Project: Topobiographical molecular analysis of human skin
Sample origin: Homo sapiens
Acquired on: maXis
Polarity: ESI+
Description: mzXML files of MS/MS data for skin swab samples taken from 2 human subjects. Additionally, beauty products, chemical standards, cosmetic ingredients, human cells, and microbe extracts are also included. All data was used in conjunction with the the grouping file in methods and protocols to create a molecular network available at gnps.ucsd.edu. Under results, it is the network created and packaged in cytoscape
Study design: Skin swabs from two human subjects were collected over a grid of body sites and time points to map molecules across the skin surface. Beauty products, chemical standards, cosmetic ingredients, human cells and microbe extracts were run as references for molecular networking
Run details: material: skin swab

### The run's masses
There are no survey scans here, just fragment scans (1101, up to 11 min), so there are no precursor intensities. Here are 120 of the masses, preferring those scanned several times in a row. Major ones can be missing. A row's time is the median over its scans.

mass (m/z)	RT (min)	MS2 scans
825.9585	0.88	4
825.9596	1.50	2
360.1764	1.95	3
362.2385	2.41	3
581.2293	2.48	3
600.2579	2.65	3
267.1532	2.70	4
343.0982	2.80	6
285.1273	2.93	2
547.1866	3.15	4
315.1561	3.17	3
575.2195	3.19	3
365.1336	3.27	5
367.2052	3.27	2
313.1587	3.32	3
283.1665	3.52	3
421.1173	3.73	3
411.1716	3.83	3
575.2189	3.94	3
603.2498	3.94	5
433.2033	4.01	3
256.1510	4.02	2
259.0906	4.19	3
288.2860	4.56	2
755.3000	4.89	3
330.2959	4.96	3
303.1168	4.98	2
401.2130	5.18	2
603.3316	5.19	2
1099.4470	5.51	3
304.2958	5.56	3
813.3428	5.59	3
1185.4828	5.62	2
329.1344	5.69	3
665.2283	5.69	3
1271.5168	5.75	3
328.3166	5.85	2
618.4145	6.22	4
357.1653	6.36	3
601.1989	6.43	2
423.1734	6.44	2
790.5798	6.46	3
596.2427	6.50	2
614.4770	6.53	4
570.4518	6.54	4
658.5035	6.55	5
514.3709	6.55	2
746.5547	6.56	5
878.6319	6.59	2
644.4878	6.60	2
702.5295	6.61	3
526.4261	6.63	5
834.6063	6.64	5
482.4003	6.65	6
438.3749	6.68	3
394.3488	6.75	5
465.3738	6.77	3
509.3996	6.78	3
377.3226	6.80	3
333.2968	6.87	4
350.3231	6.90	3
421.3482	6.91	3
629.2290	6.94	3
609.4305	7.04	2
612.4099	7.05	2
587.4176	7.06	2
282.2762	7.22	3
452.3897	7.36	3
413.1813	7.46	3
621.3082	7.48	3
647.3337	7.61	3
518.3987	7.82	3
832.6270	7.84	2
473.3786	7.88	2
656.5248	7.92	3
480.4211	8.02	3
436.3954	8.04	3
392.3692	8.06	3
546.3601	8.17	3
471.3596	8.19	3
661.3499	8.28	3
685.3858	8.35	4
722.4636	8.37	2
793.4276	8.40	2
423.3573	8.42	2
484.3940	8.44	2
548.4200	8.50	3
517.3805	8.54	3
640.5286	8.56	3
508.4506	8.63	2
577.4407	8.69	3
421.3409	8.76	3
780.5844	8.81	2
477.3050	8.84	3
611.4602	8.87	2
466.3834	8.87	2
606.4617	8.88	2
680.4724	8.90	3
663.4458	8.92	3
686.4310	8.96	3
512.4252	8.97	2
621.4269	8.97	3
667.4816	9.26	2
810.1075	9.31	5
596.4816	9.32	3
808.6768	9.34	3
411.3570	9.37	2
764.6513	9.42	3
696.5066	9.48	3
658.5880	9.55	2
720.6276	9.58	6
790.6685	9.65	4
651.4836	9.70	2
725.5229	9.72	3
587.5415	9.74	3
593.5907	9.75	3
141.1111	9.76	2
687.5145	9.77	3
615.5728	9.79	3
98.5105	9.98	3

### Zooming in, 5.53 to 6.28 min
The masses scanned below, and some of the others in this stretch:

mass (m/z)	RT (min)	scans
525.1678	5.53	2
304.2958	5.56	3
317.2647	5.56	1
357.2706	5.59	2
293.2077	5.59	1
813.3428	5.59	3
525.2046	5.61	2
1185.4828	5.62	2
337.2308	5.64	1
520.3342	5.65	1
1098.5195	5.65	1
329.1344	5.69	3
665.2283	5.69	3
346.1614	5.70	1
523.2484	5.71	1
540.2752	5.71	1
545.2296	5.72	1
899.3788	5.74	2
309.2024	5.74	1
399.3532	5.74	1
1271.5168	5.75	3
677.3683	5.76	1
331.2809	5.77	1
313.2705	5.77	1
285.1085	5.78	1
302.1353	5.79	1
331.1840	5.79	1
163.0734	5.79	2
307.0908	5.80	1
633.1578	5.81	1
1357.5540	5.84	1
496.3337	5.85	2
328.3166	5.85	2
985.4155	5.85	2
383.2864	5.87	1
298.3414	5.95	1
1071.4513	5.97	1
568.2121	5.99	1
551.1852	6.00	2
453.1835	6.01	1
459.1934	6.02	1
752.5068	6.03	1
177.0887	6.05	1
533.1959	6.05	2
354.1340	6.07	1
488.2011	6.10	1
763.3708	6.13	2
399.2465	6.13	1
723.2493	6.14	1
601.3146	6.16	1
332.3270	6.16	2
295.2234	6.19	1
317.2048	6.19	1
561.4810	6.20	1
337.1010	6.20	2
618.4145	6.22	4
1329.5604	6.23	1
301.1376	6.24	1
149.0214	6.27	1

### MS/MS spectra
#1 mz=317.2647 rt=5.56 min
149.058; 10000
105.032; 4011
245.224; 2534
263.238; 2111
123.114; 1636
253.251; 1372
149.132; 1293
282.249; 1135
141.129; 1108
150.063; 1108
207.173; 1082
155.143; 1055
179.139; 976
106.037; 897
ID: Tentative composition C18H37O4+. A better scan would help confirm this.

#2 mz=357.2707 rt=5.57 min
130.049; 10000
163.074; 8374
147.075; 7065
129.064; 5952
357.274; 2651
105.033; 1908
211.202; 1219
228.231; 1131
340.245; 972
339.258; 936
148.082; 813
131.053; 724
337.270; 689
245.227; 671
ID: Tentatively Gln-C14:0, CCCCCCCCCCCCCC(=O)NC(CCC(N)=O)C(=O)O or a related isomer (C19H36N2O4, [M+H]+). A better scan would help confirm this. Confidence 0.53.
Ranked candidates for C19H36N2O4 [M+H]+:
- Gln-C14:0, CCCCCCCCCCCCCC(=O)NC(CCC(N)=O)C(=O)O: 0.23
- 2-amino-5-oxo-5-(tetradecanoylamino)pentanoic acid, CCCCCCCCCCCCCC(=O)NC(=O)CCC(N)C(=O)O: 0.06
- not listed: 0.71

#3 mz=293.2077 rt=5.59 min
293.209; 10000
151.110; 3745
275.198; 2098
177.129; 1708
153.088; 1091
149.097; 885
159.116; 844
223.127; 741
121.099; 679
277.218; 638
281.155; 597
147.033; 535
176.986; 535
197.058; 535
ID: Mass differences fit H2O to 275.198. Tentative composition C18H29O3+. A better scan would help confirm this. Confidence 0.87.
Ranked candidates for C18H28O3 [M+H]+:
- Mueggelone, CCC=CCC1OC1C=CC1CCCCCCCC(=O)O1: 0.12
- not listed: 0.88

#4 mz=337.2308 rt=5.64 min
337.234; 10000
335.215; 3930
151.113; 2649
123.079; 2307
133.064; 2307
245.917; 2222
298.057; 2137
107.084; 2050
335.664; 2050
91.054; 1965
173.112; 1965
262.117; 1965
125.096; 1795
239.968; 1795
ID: Tentative composition C18H34NaO4+. This ion alone may not settle the call.

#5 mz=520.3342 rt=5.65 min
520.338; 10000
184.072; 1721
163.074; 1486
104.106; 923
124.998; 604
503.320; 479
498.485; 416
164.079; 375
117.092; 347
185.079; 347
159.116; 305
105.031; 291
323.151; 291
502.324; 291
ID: Mass differences fit H2O to 502.324. Tentatively the lipid LPC 18:2 (C26H50NO7P, [M+H]+). Confidence 0.52.

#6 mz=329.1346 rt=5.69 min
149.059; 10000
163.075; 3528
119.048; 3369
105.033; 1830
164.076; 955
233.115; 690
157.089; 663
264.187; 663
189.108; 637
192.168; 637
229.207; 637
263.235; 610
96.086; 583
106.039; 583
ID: Tentative composition C19H21O5+. A better scan would help confirm this. Confidence 0.85.

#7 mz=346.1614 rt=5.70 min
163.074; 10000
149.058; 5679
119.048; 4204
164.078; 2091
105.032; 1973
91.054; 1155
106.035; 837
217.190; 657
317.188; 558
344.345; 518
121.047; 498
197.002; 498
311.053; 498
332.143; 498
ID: Tentative composition C19H24NO5+. A better scan would help confirm this. Confidence 0.74.

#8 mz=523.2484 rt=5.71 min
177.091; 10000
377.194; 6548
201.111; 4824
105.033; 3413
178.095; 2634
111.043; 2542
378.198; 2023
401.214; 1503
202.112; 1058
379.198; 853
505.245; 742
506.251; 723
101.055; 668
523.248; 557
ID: Tentative composition C27H39O10+. Confidence 0.84.

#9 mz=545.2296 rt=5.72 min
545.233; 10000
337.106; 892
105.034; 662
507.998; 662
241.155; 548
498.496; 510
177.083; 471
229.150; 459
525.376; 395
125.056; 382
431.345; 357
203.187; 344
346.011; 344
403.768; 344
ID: Tentative composition C27H38NaO10+. This ion alone may not settle the call.

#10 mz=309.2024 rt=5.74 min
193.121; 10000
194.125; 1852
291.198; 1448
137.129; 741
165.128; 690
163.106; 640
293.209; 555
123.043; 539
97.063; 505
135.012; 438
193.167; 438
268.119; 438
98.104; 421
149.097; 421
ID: Tentative composition C18H29O4+. A better scan would help confirm this. Confidence 0.69.

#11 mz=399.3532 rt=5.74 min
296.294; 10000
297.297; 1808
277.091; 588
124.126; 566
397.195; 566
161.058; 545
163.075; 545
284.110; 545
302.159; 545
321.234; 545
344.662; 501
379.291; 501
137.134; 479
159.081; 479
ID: [M+H]+ of C23H46N2O3; probably pendecamaine, CCCCCCCCCCCCCCCC(=O)NCCC[N+](C)(C)CC(=O)[O-] or a near isomer. A better scan would help confirm this. Confidence 0.74.

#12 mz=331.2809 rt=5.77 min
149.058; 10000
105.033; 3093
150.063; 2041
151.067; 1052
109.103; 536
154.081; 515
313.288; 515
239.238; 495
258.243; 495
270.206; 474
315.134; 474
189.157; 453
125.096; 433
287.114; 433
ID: Tentative composition C19H39O4+. A better scan would help confirm this.

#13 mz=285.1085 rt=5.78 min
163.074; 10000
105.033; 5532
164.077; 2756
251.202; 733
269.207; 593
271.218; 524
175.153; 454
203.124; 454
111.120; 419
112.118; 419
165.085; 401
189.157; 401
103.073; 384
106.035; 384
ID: Tentatively CC(COC(=O)c1ccccc1)OC(=O)c1ccccc1 (C17H16O4, [M+H]+). Confidence 0.66. Likely class: Benzene and substituted derivatives.
Ranked candidates for C17H16O4 [M+H]+:
- CC(COC(=O)c1ccccc1)OC(=O)c1ccccc1: 0.66
- 3-benzoyloxypropyl benzoate, O=C(OCCCOC(=O)c1ccccc1)c1ccccc1: 0.14
- not listed: 0.20

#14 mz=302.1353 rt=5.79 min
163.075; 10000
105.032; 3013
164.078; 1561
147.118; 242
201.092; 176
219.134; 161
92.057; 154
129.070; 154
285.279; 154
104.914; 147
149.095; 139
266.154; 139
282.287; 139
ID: Comes out with scan 13, and together they fit one molecule, C17H16O4, as [M+H]+ there and [M+NH4]+ here. Likely CC(COC(=O)c1ccccc1)OC(=O)c1ccccc1 (C17H16O4, [M+NH4]+). Confidence 0.81. Likely class: Benzene and substituted derivatives.
Ranked candidates for C17H16O4 [M+NH4]+:
- CC(COC(=O)c1ccccc1)OC(=O)c1ccccc1: 0.81
- not listed: 0.19

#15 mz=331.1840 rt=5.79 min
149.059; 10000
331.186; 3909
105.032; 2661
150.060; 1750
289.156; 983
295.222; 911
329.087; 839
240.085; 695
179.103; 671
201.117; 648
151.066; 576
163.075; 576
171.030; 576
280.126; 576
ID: Tentative composition C18H28NaO4+. A better scan would help confirm this. Confidence 0.66.
Ranked candidates for C18H28O4 [M+Na]+:
- 2-(2-heptoxyethoxy)ethyl benzoate, CCCCCCCOCCOCCOC(=O)c1ccccc1: 0.24
- not listed: 0.76

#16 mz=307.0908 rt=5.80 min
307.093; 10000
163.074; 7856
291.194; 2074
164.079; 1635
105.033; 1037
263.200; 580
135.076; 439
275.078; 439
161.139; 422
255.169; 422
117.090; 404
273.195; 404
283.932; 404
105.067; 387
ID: Comes out with scan 14, and together they fit one molecule, C17H16O4, as [M+NH4]+ there and [M+Na]+ here. The ion is then C17H16NaO4+.

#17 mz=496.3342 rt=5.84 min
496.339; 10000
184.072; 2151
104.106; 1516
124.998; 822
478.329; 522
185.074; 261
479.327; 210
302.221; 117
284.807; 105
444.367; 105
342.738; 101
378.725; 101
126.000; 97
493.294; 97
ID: Ion formula C24H51NO7P+; adduct and structure open. Confidence 0.92. Likely class: Glycerophospholipids. A better scan would help confirm this.

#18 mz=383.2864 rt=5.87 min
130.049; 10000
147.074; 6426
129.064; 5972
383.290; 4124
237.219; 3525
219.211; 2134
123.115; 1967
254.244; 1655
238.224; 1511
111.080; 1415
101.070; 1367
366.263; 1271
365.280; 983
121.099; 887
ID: Mass differences fit C5H7NO3 to 254.244. Likely formula C21H38N2O4 ([M+H]+, ion C21H39N2O4+). Confidence 0.82. Likely class: Carboxylic acids and derivatives. A better scan would help confirm this.

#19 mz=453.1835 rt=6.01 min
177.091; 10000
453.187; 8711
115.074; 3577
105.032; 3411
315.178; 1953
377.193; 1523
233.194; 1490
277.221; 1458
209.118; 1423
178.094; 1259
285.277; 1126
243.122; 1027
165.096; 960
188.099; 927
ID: Tentative composition C24H30NaO7+. This ion alone may not settle the call. Confidence 0.55.

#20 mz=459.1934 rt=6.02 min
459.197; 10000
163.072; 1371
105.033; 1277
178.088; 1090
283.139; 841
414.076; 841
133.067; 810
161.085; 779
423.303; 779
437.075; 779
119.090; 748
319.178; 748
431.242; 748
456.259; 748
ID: Tentative composition C23H32NaO8+. This ion alone may not settle the call.

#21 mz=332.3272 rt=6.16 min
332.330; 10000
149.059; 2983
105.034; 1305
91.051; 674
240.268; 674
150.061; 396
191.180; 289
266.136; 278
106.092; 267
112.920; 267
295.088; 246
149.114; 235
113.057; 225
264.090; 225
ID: Tentative composition C23H42N+.

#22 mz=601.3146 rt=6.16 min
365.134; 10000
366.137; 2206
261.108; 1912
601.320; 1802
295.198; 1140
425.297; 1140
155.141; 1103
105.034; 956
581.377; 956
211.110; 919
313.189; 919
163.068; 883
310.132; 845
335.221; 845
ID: Tentative composition C30H49O12+. A better scan would help confirm this. Some main peaks are unassigned, so the spectrum may be mixed.

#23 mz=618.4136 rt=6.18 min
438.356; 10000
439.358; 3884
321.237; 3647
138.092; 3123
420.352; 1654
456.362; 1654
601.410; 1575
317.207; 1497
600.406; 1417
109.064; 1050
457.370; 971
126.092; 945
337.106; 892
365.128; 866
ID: Mass differences fit C6H10O5 to 456.362. Tentatively the lipid HexCer 26:2;O4 (C32H59NO10, [M+H]+). A better scan would help confirm this. Confidence 0.57.

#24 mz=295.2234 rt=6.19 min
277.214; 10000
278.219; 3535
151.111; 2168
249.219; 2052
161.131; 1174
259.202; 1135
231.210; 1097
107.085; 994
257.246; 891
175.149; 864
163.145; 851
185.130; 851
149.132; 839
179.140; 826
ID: Mass differences fit 2 H2O to 259.202, CH2O2 to 249.219. Tentative composition C18H31O3+. Confidence 0.80.

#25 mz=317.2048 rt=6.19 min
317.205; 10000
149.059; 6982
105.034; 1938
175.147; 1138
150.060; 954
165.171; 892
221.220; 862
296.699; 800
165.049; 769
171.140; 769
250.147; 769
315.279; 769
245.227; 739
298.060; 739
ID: Tentative composition C18H30NaO3+. This ion alone may not settle the call. Confidence 0.88.

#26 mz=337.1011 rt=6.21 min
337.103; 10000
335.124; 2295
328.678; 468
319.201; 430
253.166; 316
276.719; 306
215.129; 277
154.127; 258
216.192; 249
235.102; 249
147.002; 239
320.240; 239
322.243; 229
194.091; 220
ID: Ion formula C18H18NaO5+; adduct and structure open. This ion alone may not settle the call.

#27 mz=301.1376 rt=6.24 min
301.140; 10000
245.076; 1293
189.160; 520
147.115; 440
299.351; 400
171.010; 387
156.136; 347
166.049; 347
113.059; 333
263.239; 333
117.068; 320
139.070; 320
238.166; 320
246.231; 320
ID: Mass differences fit C4H8 to 245.076. Tentative composition C16H22NaO4+. A better scan would help confirm this.

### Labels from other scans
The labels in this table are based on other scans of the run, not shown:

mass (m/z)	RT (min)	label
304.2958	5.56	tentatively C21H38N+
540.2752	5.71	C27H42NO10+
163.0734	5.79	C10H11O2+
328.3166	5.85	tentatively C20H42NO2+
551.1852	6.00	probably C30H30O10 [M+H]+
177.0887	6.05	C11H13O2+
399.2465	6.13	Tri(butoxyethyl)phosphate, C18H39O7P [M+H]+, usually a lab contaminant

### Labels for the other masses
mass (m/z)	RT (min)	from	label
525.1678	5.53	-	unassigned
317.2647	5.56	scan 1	tentatively C18H37O4+
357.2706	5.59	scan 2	tentatively Gln-C14:0 or an isomer, C19H36N2O4 [M+H]+
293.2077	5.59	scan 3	tentatively C18H29O3+
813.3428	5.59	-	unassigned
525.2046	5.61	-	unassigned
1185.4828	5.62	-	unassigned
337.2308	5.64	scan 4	tentatively C18H34NaO4+
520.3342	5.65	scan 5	tentatively LPC 18:2, C26H50NO7P [M+H]+
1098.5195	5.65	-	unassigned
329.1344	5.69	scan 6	tentatively C19H21O5+
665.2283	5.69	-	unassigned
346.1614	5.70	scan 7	tentatively C19H24NO5+
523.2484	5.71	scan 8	tentatively C27H39O10+
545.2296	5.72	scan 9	tentatively C27H38NaO10+
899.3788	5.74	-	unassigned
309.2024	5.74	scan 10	tentatively C18H29O4+
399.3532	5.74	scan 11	likely pendecamaine or an isomer, C23H46N2O3 [M+H]+, usually a lab contaminant
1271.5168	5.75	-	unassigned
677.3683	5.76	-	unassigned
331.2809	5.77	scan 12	tentatively C19H39O4+
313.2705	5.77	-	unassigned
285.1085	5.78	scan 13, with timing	probably [M+H]+ of the molecule that gives 302.1353 (likely CC(COC(=O)c1ccccc1)OC(=O)c1ccccc1), usually a lab contaminant
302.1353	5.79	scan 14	likely CC(COC(=O)c1ccccc1)OC(=O)c1ccccc1, C17H16O4 [M+NH4]+, usually a lab contaminant
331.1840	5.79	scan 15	tentatively C18H28NaO4+
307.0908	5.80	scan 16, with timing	probably [M+Na]+ of the molecule that gives 302.1353 (likely CC(COC(=O)c1ccccc1)OC(=O)c1ccccc1), usually a lab contaminant
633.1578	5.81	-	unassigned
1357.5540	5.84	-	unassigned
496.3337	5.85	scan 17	probably C24H51NO7P+
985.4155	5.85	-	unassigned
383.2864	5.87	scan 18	probably C21H38N2O4 [M+H]+
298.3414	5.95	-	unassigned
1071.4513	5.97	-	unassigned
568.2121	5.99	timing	probably [M+NH4]+ of the molecule that gives 551.1852 (C30H30O10)
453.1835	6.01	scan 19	tentatively C24H30NaO7+
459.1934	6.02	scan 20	tentatively C23H32NaO8+
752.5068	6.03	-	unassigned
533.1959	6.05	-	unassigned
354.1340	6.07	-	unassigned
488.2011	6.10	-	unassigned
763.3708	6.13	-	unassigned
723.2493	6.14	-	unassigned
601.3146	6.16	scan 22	tentatively C30H49O12+ (the spectrum may be mixed)
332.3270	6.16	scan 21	tentatively C23H42N+
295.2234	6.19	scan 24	tentatively C18H31O3+
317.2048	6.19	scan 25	tentatively C18H30NaO3+
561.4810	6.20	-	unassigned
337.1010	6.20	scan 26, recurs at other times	probably C18H18NaO5+ (perhaps background, or a peak's tail)
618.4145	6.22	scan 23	tentatively HexCer 26:2;O4, C32H59NO10 [M+H]+
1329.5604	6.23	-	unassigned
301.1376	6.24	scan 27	tentatively C16H22NaO4+
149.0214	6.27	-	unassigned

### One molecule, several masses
- At 5.79 min, 3 masses probably come from one molecule, likely CC(COC(=O)c1ccccc1)OC(=O)c1ccccc1 (C17H16O4), usually a lab contaminant: 302.1353 [M+NH4]+, 285.1085 [M+H]+ and 307.0908 [M+Na]+.
- At 6.00 min, 2 masses probably come from one molecule, C30H30O10: 551.1852 [M+H]+ and 568.2121 [M+NH4]+.